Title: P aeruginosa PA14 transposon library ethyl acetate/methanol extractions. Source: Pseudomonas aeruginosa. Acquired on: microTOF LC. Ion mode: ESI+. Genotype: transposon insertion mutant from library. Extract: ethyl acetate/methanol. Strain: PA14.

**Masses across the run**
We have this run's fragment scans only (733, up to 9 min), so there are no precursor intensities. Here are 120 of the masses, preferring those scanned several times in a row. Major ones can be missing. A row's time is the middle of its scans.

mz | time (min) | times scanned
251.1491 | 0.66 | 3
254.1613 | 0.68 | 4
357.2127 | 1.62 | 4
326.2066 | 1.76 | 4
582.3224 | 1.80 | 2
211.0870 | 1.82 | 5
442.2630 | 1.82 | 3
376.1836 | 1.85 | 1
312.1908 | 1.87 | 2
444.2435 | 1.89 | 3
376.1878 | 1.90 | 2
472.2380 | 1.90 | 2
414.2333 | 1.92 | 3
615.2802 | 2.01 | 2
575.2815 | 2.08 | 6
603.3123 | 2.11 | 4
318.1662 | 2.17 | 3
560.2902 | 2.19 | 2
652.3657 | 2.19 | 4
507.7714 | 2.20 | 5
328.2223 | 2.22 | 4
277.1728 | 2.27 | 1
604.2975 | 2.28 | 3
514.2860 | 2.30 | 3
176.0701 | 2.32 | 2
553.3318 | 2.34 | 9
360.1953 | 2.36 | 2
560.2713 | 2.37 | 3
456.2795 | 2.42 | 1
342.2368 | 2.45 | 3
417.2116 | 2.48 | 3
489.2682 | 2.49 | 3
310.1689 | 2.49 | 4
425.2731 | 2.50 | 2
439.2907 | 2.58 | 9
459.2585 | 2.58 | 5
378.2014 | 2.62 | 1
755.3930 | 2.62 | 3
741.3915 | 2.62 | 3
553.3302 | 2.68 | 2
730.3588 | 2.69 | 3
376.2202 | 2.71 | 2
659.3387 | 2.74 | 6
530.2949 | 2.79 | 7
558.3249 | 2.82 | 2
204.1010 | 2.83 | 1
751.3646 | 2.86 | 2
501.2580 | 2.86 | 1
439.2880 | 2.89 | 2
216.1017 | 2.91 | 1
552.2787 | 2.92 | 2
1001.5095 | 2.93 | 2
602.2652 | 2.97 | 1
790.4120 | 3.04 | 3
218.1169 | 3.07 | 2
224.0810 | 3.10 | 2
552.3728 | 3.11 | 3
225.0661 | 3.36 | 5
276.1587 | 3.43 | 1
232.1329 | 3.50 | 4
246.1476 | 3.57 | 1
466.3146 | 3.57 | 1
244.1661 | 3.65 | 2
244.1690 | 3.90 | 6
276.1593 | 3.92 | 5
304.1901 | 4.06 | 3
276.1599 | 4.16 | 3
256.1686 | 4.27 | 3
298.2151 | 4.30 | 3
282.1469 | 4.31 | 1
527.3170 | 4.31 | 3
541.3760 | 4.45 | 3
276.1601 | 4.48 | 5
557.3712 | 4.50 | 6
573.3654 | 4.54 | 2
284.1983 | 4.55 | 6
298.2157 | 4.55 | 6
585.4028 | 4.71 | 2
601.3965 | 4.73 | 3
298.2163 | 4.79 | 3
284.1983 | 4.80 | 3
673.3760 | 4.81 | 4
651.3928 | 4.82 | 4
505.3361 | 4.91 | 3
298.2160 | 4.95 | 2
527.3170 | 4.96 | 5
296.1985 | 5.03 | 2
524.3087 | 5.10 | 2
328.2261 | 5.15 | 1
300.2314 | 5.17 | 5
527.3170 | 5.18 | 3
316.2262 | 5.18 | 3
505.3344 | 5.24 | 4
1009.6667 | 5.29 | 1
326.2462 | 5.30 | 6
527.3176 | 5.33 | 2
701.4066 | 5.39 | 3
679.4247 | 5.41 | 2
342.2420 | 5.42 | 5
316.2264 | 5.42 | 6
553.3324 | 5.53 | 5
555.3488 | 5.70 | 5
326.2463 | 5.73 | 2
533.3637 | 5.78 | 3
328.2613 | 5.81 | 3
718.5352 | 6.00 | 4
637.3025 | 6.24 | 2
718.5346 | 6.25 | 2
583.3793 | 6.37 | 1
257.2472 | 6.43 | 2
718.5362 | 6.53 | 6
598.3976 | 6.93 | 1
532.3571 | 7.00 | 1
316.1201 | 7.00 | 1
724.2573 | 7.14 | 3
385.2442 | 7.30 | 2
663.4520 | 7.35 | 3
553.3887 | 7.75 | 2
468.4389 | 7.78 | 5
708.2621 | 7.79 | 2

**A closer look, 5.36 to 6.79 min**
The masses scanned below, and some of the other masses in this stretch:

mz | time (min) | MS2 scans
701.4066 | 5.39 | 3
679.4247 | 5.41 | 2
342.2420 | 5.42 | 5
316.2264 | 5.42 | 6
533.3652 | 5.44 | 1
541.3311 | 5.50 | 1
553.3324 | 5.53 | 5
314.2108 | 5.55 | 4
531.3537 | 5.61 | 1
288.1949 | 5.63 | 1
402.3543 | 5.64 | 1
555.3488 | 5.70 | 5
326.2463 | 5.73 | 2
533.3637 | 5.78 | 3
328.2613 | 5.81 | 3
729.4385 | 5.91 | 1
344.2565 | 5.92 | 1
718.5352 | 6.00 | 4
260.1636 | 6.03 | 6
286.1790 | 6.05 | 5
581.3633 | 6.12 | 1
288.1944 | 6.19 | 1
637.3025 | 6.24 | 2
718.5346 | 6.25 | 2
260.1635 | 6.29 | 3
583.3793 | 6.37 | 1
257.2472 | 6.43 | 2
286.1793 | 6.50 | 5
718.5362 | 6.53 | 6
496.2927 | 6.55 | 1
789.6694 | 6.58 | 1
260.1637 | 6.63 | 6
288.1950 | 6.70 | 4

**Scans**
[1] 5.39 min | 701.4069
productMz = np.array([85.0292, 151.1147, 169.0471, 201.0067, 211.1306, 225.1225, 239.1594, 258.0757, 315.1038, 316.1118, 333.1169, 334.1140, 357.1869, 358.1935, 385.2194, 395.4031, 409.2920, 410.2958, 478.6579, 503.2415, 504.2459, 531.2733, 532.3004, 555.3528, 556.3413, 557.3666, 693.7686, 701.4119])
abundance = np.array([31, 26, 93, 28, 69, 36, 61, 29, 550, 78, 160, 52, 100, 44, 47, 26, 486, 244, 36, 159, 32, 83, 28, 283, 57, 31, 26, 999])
[M+Na]+ of C34H62O13; a weak lead is CCCCCCCCCC(CC(=O)O)OC(=O)CC(CCCCCCC)OC1OC(C)C(O)C(O)C1OC1OC(C)C(O)C(O)C1O or something close to it. Class: Fatty Acyls.
Structure candidates for C34H62O13 [M+Na]+, most likely first:
- CCCCCCCCCC(CC(=O)O)OC(=O)CC(CCCCCCC)OC1OC(C)C(O)C(O)C1OC1OC(C)C(O)C(O)C1O, p=0.38
- not listed, p=0.62
Peak assignments:
- 85.0292: C4H5O2+
- 169.0471: C6H10NaO4+
- 239.1594: C12H24NaO3+
- 503.2415: C22H40NaO11+ loss of C12H22O2
- 531.2733: C24H44NaO11+ loss of C10H18O2
- 701.4119: C34H62NaO13+ (precursor)

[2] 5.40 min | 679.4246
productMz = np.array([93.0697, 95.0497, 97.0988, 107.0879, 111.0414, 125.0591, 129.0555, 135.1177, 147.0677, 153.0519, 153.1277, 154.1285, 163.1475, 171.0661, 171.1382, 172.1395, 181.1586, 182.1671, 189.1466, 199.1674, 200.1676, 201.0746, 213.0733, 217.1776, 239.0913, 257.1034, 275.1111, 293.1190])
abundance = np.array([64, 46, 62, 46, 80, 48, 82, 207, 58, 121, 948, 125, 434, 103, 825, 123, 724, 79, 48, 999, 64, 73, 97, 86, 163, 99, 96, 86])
Appears at about the same time as scan 1, and the two masses fit one molecule, C34H62O13, as [M+Na]+ there and [M+H]+ here. From this scan alone: [M+H]+ of C34H62O13; a weak lead is CCCCCCCCCC(CC(=O)OC(CCCCCCC)CC(=O)O)OC1OC(C)C(O)C(O)C1OC1OC(C)C(O)C(O)C1O or something close to it. Class: Fatty Acyls.
Structure candidates for C34H62O13 [M+H]+, most likely first:
- CCCCCCCCCC(CC(=O)OC(CCCCCCC)CC(=O)O)OC1OC(C)C(O)C(O)C1OC1OC(C)C(O)C(O)C1O, p=0.18
- CCCCCCCCCC(CC(=O)O)OC(=O)CC(CCCCCCC)OC1OC(C)C(O)C(O)C1OC1OC(C)C(O)C(O)C1O, p=0.14
- not listed, p=0.68
Peak assignments:
- 93.0697: C7H9+
- 95.0497: C6H7O+
- 125.0591: C7H9O2+
- 129.0555: C6H9O3+
- 135.1177: C10H15+
- 153.1277: C10H17O+
- 163.1475: C12H19+
- 171.0661: C8H11O4+
- 171.1382: C10H19O2+
- 181.1586: C12H21O+
- 189.1466: C10H21O3+
- 199.1674: C12H23O2+
- 201.0746: C9H13O5+
- 213.0733: C10H13O5+
- 217.1776: C12H25O3+
- 239.0913: C12H15O5+
- 257.1034: C12H17O6+
- 275.1111: C12H19O7+
- 293.1190: C19H17O3+

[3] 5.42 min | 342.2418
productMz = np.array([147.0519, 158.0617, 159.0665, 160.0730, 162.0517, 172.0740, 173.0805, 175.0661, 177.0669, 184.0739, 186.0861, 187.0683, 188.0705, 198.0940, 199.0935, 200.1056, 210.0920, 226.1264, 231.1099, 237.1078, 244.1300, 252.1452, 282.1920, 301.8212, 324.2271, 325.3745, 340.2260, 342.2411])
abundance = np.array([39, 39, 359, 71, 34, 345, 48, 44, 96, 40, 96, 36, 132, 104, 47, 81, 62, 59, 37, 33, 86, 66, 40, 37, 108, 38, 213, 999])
Ion C22H32NO2+, likely [M+H]+ of C22H31NO2; structure open.

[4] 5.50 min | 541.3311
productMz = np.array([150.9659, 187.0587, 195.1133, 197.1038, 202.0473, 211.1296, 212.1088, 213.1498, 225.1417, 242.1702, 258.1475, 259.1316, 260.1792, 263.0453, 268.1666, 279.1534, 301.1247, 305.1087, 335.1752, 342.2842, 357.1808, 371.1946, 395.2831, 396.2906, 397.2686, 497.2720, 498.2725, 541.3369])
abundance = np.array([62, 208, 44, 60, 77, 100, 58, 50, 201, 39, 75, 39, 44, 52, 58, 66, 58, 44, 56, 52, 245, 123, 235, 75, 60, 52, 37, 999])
Ion C27H50NaO9+, likely [M+Na]+ of C27H50O9; structure open. A better scan would help confirm this.
Peak assignments:
- 197.1038: C7H17O6+
- 211.1296: C10H20NaO3+
- 213.1498: C12H21O3+
- 279.1534: C14H24NaO4+
- 395.2831: C23H39O5+
- 497.2720: C24H42NaO9+ loss of C3H8
- 541.3369: C27H50NaO9+ (precursor)

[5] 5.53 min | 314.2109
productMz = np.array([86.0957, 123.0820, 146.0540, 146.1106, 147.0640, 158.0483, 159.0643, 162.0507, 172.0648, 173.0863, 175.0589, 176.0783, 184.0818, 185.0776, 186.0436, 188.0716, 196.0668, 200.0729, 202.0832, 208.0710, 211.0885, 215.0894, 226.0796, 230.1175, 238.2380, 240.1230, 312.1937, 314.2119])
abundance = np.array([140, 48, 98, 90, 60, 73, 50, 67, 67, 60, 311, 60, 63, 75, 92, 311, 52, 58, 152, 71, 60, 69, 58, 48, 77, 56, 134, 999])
Ion formula probably C20H28NO2+.

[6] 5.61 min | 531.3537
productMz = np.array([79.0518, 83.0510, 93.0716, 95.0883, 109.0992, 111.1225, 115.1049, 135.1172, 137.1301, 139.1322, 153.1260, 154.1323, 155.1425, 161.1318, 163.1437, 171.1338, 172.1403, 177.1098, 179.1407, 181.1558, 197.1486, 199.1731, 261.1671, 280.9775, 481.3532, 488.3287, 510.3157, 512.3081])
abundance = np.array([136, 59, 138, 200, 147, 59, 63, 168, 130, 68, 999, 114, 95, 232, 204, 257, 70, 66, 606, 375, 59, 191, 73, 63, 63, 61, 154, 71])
Ion C28H51O9+, likely [M+H]+ of C28H50O9; structure open. Some main peaks are unassigned, so the spectrum may be mixed.

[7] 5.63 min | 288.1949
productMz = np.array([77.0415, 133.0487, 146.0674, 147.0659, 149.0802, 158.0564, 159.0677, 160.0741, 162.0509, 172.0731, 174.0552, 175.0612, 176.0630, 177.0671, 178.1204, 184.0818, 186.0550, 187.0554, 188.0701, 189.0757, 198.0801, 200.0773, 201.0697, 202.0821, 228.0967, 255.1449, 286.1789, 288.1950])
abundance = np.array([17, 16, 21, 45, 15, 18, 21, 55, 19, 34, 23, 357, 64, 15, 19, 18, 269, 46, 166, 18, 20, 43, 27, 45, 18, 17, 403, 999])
Composition C18H26NO2+; not identified further.

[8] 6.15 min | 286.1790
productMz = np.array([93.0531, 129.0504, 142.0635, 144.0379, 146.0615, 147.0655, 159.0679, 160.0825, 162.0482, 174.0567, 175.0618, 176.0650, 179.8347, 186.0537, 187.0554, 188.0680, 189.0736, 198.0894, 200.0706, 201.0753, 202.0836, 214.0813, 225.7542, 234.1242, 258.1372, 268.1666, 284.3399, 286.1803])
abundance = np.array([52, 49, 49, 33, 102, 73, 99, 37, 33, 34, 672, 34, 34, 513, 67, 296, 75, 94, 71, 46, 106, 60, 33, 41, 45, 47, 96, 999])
Reads as calcium adduct ion (CaC15H29NNa+).

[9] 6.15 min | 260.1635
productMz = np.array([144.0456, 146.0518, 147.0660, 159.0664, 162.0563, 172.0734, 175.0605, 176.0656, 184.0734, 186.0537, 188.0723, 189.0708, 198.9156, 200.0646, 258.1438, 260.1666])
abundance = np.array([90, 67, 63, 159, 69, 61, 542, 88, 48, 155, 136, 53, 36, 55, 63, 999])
Ion C16H22NO2+, likely [M+H]+ of C16H21NO2; structure open.

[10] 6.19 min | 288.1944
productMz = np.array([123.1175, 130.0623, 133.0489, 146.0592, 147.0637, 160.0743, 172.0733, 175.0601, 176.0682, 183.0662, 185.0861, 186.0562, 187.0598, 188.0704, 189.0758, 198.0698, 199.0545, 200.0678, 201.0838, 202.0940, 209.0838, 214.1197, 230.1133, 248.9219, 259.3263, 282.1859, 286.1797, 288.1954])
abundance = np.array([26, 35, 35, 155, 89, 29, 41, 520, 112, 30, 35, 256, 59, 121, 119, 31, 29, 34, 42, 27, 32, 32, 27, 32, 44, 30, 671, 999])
Ion formula probably C18H26NO2+. A better scan would help confirm this.

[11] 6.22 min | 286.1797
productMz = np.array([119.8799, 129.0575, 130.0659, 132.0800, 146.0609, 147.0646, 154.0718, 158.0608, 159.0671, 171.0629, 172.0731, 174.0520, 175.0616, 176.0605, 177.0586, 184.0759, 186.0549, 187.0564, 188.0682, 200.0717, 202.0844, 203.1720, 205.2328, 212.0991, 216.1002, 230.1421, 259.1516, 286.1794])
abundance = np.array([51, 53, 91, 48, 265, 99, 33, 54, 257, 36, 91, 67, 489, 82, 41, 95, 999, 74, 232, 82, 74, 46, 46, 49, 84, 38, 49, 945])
Reads as calcium adduct ion (CaC15H29NNa+).

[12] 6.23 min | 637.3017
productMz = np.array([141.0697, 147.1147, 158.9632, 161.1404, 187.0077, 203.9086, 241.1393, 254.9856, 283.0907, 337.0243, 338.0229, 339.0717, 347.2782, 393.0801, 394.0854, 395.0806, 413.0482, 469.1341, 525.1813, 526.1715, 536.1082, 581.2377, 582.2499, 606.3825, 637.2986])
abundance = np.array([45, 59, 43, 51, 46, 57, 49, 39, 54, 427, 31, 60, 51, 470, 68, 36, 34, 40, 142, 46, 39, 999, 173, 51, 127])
Ion formula probably C33H51O8P2+.
Structure candidates for C33H50O8P2 [M+H]+, most likely first:
- CC(C)(C)c1ccc(OP2(=O)OCC3(CO2)COP(=O)(Oc2ccc(C(C)(C)C)cc2C(C)(C)C)OC3)c(C(C)(C)C)c1, p=0.47
- not listed, p=0.53
Peak assignments:
- 141.0697: C11H9+
- 347.2782: C19H39O5+
- 525.1813: C25H35O8P2+ loss of C8H16
- 581.2377: C29H43O8P2+ loss of C4H8
- 637.2986: C33H51O8P2+ (precursor)

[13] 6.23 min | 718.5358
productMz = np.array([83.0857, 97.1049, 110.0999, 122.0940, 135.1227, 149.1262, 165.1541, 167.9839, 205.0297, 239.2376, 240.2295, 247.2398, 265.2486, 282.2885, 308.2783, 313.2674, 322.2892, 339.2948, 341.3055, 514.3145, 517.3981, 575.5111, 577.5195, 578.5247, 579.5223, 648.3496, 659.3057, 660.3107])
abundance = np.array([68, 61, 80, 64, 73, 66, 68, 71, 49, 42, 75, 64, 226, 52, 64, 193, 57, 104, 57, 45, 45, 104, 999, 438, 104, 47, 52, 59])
Ion C39H77NO8P+, likely [M+H]+ of C39H76NO8P; structure open. Class: Glycerophospholipids.
Peak assignments:
- 83.0857: C6H11+
- 239.2376: C16H31O+
- 240.2295: C15H30NO+
- 247.2398: C18H31+
- 341.3055: C21H41O3+
- 517.3981: C29H58O5P+
- 577.5195: C37H69O4+ loss of C2H8NO4P

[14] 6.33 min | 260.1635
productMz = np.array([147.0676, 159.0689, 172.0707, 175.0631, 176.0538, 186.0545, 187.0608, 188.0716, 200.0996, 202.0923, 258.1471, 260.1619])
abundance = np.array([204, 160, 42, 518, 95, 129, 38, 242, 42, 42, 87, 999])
[M+H]+ of C16H21NO2; best candidate, uncertain: 2-heptyl-3-hydroxy-4(1H)-Quinolone, CCCCCCCc1nc2ccccc2c(O)c1O.
Structure candidates for C16H21NO2 [M+H]+, most likely first:
- 2-heptyl-3-hydroxy-4(1H)-Quinolone, CCCCCCCc1nc2ccccc2c(O)c1O, p=0.53
- not listed, p=0.47
Peak assignments:
- 188.0716: C11H10NO2+ loss of C5H12
- 260.1619: C16H22NO2+ (precursor)

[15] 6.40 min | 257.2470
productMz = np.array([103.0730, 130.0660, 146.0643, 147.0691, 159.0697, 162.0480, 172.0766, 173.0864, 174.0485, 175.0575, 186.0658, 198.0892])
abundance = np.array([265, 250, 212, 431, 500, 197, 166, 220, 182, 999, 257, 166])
Ion formula probably C16H33O2+. A better scan would help confirm this. Some main peaks are unassigned, so the spectrum may be mixed.

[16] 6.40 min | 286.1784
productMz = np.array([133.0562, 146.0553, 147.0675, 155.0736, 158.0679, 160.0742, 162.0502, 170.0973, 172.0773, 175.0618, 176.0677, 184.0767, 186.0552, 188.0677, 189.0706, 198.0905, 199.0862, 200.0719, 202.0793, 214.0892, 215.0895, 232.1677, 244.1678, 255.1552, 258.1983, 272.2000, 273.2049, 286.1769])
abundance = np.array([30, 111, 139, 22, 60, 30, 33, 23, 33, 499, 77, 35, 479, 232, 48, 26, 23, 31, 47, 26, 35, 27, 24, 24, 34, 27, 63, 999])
Ion formula probably C18H24NO2+. A better scan would help confirm this.
Structure candidates for C18H23NO2 [M+H]+, most likely first:
- 1-hydroxy-2-(non-1-en-1-yl)quinolin-4-one, CCCCCCCC=Cc1cc(=O)c2ccccc2n1O, p=0.13
- 1-hydroxy-2-[(E)-non-2-enyl]quinolin-4-one, CCCCCCC=CCc1cc(=O)c2ccccc2n1O, p=0.06
- not listed, p=0.81
Peak assignments:
- 160.0742: C10H10NO+ loss of C8H14O
- 170.0973: C12H12N+ loss of C6H12O2
- 172.0773: C11H10NO+ loss of C7H14O
- 184.0767: C12H10NO+ loss of C6H14O
- 186.0552: C11H8NO2+ loss of C7H16
- 198.0905: C13H12NO+ loss of C5H12O
- 200.0719: C12H10NO2+ loss of C6H14
- 232.1677: C15H22NO+ loss of C3H2O
- 244.1678: C16H22NO+ loss of C2H2O
- 286.1769: C18H24NO2+ (precursor)

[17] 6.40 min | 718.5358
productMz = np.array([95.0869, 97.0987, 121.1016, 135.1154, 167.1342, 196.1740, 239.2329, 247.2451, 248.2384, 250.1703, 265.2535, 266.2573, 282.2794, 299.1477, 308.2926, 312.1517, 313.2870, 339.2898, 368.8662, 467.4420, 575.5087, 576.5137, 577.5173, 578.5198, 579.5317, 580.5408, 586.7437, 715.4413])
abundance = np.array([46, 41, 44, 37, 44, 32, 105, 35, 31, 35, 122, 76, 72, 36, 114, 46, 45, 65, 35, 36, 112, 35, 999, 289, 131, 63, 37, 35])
Ion C39H77NO8P+, likely [M+H]+ of C39H76NO8P; structure open. Class: Glycerophospholipids.
Peak assignments:
- 95.0869: C7H11+
- 121.1016: C9H13+
- 265.2535: C18H33O+
- 282.2794: C18H36NO+
- 308.2926: C20H38NO+
- 313.2870: C23H37+
- 339.2898: C21H39O3+
- 575.5087: C37H67O4+
- 577.5173: C37H69O4+ loss of C2H8NO4P

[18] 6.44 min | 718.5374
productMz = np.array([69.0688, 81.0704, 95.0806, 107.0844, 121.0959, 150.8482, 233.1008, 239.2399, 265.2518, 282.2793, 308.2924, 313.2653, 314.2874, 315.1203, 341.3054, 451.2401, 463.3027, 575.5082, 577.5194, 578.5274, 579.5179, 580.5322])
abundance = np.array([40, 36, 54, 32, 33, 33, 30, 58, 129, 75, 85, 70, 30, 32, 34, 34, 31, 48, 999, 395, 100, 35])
Ion C39H77NO8P+, likely [M+H]+ of C39H76NO8P; structure open. Class: Glycerophospholipids.
Peak assignments:
- 265.2518: C18H33O+
- 282.2793: C18H36NO+
- 308.2924: C20H38NO+
- 575.5082: C37H67O4+
- 577.5194: C37H69O4+ loss of C2H8NO4P
- 578.5274: C33H73NO4P+ loss of C6H4O4
- 579.5179: C33H72O5P+ loss of C6H5NO3

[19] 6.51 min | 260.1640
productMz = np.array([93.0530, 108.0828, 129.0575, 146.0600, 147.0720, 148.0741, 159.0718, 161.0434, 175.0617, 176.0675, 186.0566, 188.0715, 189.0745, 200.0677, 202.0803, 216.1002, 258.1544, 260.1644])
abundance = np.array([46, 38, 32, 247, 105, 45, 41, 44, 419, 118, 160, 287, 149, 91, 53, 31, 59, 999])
Ion C16H22NO2+, likely [M+H]+ of C16H21NO2; structure open.
Structure candidates for C16H21NO2 [M+H]+, most likely first:
- 2-heptyl-3-hydroxy-4(1H)-Quinolone, CCCCCCCc1nc2ccccc2c(O)c1O, p=0.18
- not listed, p=0.82
Peak assignments:
- 146.0600: C9H8NO+ loss of C7H14O
- 188.0715: C11H10NO2+ loss of C5H12
- 216.1002: C13H14NO2+ loss of C3H8
- 260.1644: C16H22NO2+ (precursor)

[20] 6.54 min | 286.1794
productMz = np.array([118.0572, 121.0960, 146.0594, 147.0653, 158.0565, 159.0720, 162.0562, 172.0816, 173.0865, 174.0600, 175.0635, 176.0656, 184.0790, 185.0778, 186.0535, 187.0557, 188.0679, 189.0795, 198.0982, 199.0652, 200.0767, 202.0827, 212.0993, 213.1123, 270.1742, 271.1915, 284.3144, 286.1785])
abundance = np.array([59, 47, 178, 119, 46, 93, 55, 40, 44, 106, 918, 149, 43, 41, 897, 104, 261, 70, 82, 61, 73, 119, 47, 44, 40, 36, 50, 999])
Reads as calcium adduct ion (CaC15H29NNa+).

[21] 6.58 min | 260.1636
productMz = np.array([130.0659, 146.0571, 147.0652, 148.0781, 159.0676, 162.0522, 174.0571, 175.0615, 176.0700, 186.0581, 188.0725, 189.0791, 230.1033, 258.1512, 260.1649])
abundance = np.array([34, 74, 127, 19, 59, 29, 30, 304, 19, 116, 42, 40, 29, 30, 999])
Ion C16H22NO2+, likely [M+H]+ of C16H21NO2; structure open.
Structure candidates for C16H21NO2 [M+H]+, most likely first:
- 2-heptyl-3-hydroxy-4(1H)-Quinolone, CCCCCCCc1nc2ccccc2c(O)c1O, p=0.38
- not listed, p=0.62
Peak assignments:
- 130.0659: C9H8N+ loss of C7H14O2
- 176.0700: C10H10NO2+ loss of C6H12
- 188.0725: C11H10NO2+ loss of C5H12
- 260.1649: C16H22NO2+ (precursor)

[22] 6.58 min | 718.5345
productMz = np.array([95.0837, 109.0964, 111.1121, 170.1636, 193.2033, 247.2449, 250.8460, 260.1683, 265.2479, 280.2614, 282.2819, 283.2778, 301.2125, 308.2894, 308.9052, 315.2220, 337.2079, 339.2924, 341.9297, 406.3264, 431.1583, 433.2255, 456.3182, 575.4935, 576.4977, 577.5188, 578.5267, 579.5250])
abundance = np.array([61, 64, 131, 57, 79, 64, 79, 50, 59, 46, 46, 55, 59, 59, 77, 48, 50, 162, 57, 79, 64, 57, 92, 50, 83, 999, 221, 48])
Probably PE 34:1, C39H76NO8P, as [M+H]+.
Peak assignments:
- 95.0837: C7H11+
- 247.2449: C18H31+
- 280.2614: C18H34NO+
- 282.2819: C18H36NO+
- 456.3182: C25H47NO4P+
- 576.4977: C36H66NO4+
- 577.5188: C37H69O4+ loss of C2H8NO4P
- 578.5267: C33H73NO4P+ loss of C6H4O4

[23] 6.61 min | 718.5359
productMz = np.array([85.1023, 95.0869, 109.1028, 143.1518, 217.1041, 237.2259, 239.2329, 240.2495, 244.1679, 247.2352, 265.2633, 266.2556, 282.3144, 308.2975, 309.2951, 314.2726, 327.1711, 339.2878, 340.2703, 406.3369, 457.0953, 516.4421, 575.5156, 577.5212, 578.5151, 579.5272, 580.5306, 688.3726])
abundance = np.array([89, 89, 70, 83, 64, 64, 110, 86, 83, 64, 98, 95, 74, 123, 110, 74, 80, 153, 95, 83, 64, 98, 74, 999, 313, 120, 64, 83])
Ion C39H77NO8P+, likely [M+H]+ of C39H76NO8P; structure open. Class: Glycerophospholipids.
Peak assignments:
- 85.1023: C6H13+
- 95.0869: C7H11+
- 109.1028: C8H13+
- 244.1679: C16H22NO+
- 282.3144: C19H40N+
- 308.2975: C20H38NO+
- 339.2878: C21H39O3+
- 575.5156: C34H72O4P+ loss of C5H5NO4
- 577.5212: C37H69O4+ loss of C2H8NO4P
- 578.5151: C36H68NO4+ loss of C3H9O4P
- 580.5306: C36H70NO4+ loss of C3H7O4P

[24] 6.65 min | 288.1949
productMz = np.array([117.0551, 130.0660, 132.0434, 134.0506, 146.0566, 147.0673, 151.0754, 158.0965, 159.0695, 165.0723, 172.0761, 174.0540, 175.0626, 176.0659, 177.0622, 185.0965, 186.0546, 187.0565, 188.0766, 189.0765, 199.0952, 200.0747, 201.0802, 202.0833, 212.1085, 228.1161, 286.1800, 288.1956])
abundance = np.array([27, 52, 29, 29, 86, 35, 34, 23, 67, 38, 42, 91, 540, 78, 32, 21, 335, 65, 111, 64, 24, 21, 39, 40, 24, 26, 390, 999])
Composition C18H26NO2+; not identified further.

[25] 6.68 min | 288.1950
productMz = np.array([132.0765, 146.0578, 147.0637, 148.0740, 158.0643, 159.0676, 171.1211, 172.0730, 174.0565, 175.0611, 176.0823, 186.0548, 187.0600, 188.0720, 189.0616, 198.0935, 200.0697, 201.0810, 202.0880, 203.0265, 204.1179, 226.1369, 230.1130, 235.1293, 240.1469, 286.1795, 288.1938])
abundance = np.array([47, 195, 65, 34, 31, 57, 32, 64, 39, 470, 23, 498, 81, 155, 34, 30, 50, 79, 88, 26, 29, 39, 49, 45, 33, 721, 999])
Composition C18H26NO2+; not identified further.

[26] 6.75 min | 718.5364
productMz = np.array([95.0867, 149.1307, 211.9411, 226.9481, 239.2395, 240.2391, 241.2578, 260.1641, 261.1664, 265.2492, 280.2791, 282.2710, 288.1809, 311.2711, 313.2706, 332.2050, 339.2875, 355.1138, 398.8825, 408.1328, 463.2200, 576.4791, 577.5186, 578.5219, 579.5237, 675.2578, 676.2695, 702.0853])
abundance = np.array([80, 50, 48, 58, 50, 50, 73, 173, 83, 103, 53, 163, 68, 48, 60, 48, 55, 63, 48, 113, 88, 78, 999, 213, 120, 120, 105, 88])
Ion C39H77NO8P+, likely [M+H]+ of C39H76NO8P; structure open. Class: Glycerophospholipids.
Peak assignments:
- 95.0867: C7H11+
- 149.1307: C11H17+
- 239.2395: C16H31O+
- 260.1641: C16H22NO2+
- 288.1809: C14H26NO5+
- 311.2711: C23H35+
- 313.2706: C19H37O3+
- 339.2875: C21H39O3+
- 577.5186: C37H69O4+ loss of C2H8NO4P

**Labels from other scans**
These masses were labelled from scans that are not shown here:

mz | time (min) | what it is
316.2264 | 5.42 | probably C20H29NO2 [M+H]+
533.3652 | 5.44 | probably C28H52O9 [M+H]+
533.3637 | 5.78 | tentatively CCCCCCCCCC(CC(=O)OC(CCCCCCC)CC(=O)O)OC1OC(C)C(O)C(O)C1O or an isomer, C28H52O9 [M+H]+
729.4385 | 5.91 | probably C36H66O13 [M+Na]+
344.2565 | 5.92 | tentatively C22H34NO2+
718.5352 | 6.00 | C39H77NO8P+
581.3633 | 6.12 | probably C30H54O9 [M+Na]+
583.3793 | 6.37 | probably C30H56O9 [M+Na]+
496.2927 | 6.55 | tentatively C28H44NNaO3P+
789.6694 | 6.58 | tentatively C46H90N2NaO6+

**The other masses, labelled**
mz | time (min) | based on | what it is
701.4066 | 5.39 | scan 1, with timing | tentatively CCCCCCCCCC(CC(=O)O)OC(=O)CC(CCCCCCC)OC1OC(C)C(O)C(O)C1OC1OC(C)C(O)C(O)C1O or an isomer, C34H62O13 [M+Na]+, though it may just be [M+Na]+ of the molecule that gives 679.4247 (C34H62O13)
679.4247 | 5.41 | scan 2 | tentatively CCCCCCCCCC(CC(=O)OC(CCCCCCC)CC(=O)O)OC1OC(C)C(O)C(O)C1OC1OC(C)C(O)C(O)C1O or an isomer, C34H62O13 [M+H]+
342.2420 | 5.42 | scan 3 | probably C22H31NO2 [M+H]+
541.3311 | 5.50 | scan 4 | probably C27H50O9 [M+Na]+
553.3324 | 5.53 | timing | probably [M+Na]+ of the molecule that gives 531.3537 (C28H50O9)
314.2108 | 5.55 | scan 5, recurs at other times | tentatively C20H28NO2+ (perhaps background, or a peak's tail)
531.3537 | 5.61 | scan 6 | probably C28H50O9 [M+H]+ (the spectrum may be mixed)
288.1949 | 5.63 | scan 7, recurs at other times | probably C18H26NO2+ (perhaps background, or a peak's tail)
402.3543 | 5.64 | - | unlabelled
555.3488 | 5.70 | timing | probably [M+Na]+ of the molecule that gives 533.3637 (C28H52O9)
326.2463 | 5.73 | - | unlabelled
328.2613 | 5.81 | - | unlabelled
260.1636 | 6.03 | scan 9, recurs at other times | probably C16H21NO2 [M+H]+ (perhaps background, or a peak's tail)
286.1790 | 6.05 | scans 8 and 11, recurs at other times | probably a calcium adduct ion (perhaps background, or a peak's tail)
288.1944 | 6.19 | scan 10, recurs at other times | tentatively C18H26NO2+ (perhaps background, or a peak's tail)
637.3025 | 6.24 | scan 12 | tentatively C33H51O8P2+
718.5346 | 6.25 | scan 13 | probably C39H76NO8P [M+H]+
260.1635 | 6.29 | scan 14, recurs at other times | tentatively 2-heptyl-3-hydroxy-4(1H)-Quinolone, C16H21NO2 [M+H]+ (perhaps background, or a peak's tail)
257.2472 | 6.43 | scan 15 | tentatively C16H33O2+ (the spectrum may be mixed)
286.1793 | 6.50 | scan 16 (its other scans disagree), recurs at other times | tentatively C18H24NO2+ (perhaps background, or a peak's tail)
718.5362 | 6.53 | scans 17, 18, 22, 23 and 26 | likely PE 34:1, C39H76NO8P [M+H]+
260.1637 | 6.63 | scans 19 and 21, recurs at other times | probably C16H21NO2 [M+H]+ (perhaps background, or a peak's tail)
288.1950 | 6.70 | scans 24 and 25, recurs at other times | probably C18H26NO2+ (perhaps background, or a peak's tail)

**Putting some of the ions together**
- At 5.61 min, 2 masses probably come from one molecule, C28H50O9: 531.3537 [M+H]+ and 553.3324 [M+Na]+.
- At 5.78 min, 2 masses probably come from one molecule, tentatively CCCCCCCCCC(CC(=O)OC(CCCCCCC)CC(=O)O)OC1OC(C)C(O)C(O)C1O or an isomer (C28H52O9): 533.3637 [M+H]+ and 555.3488 [M+Na]+.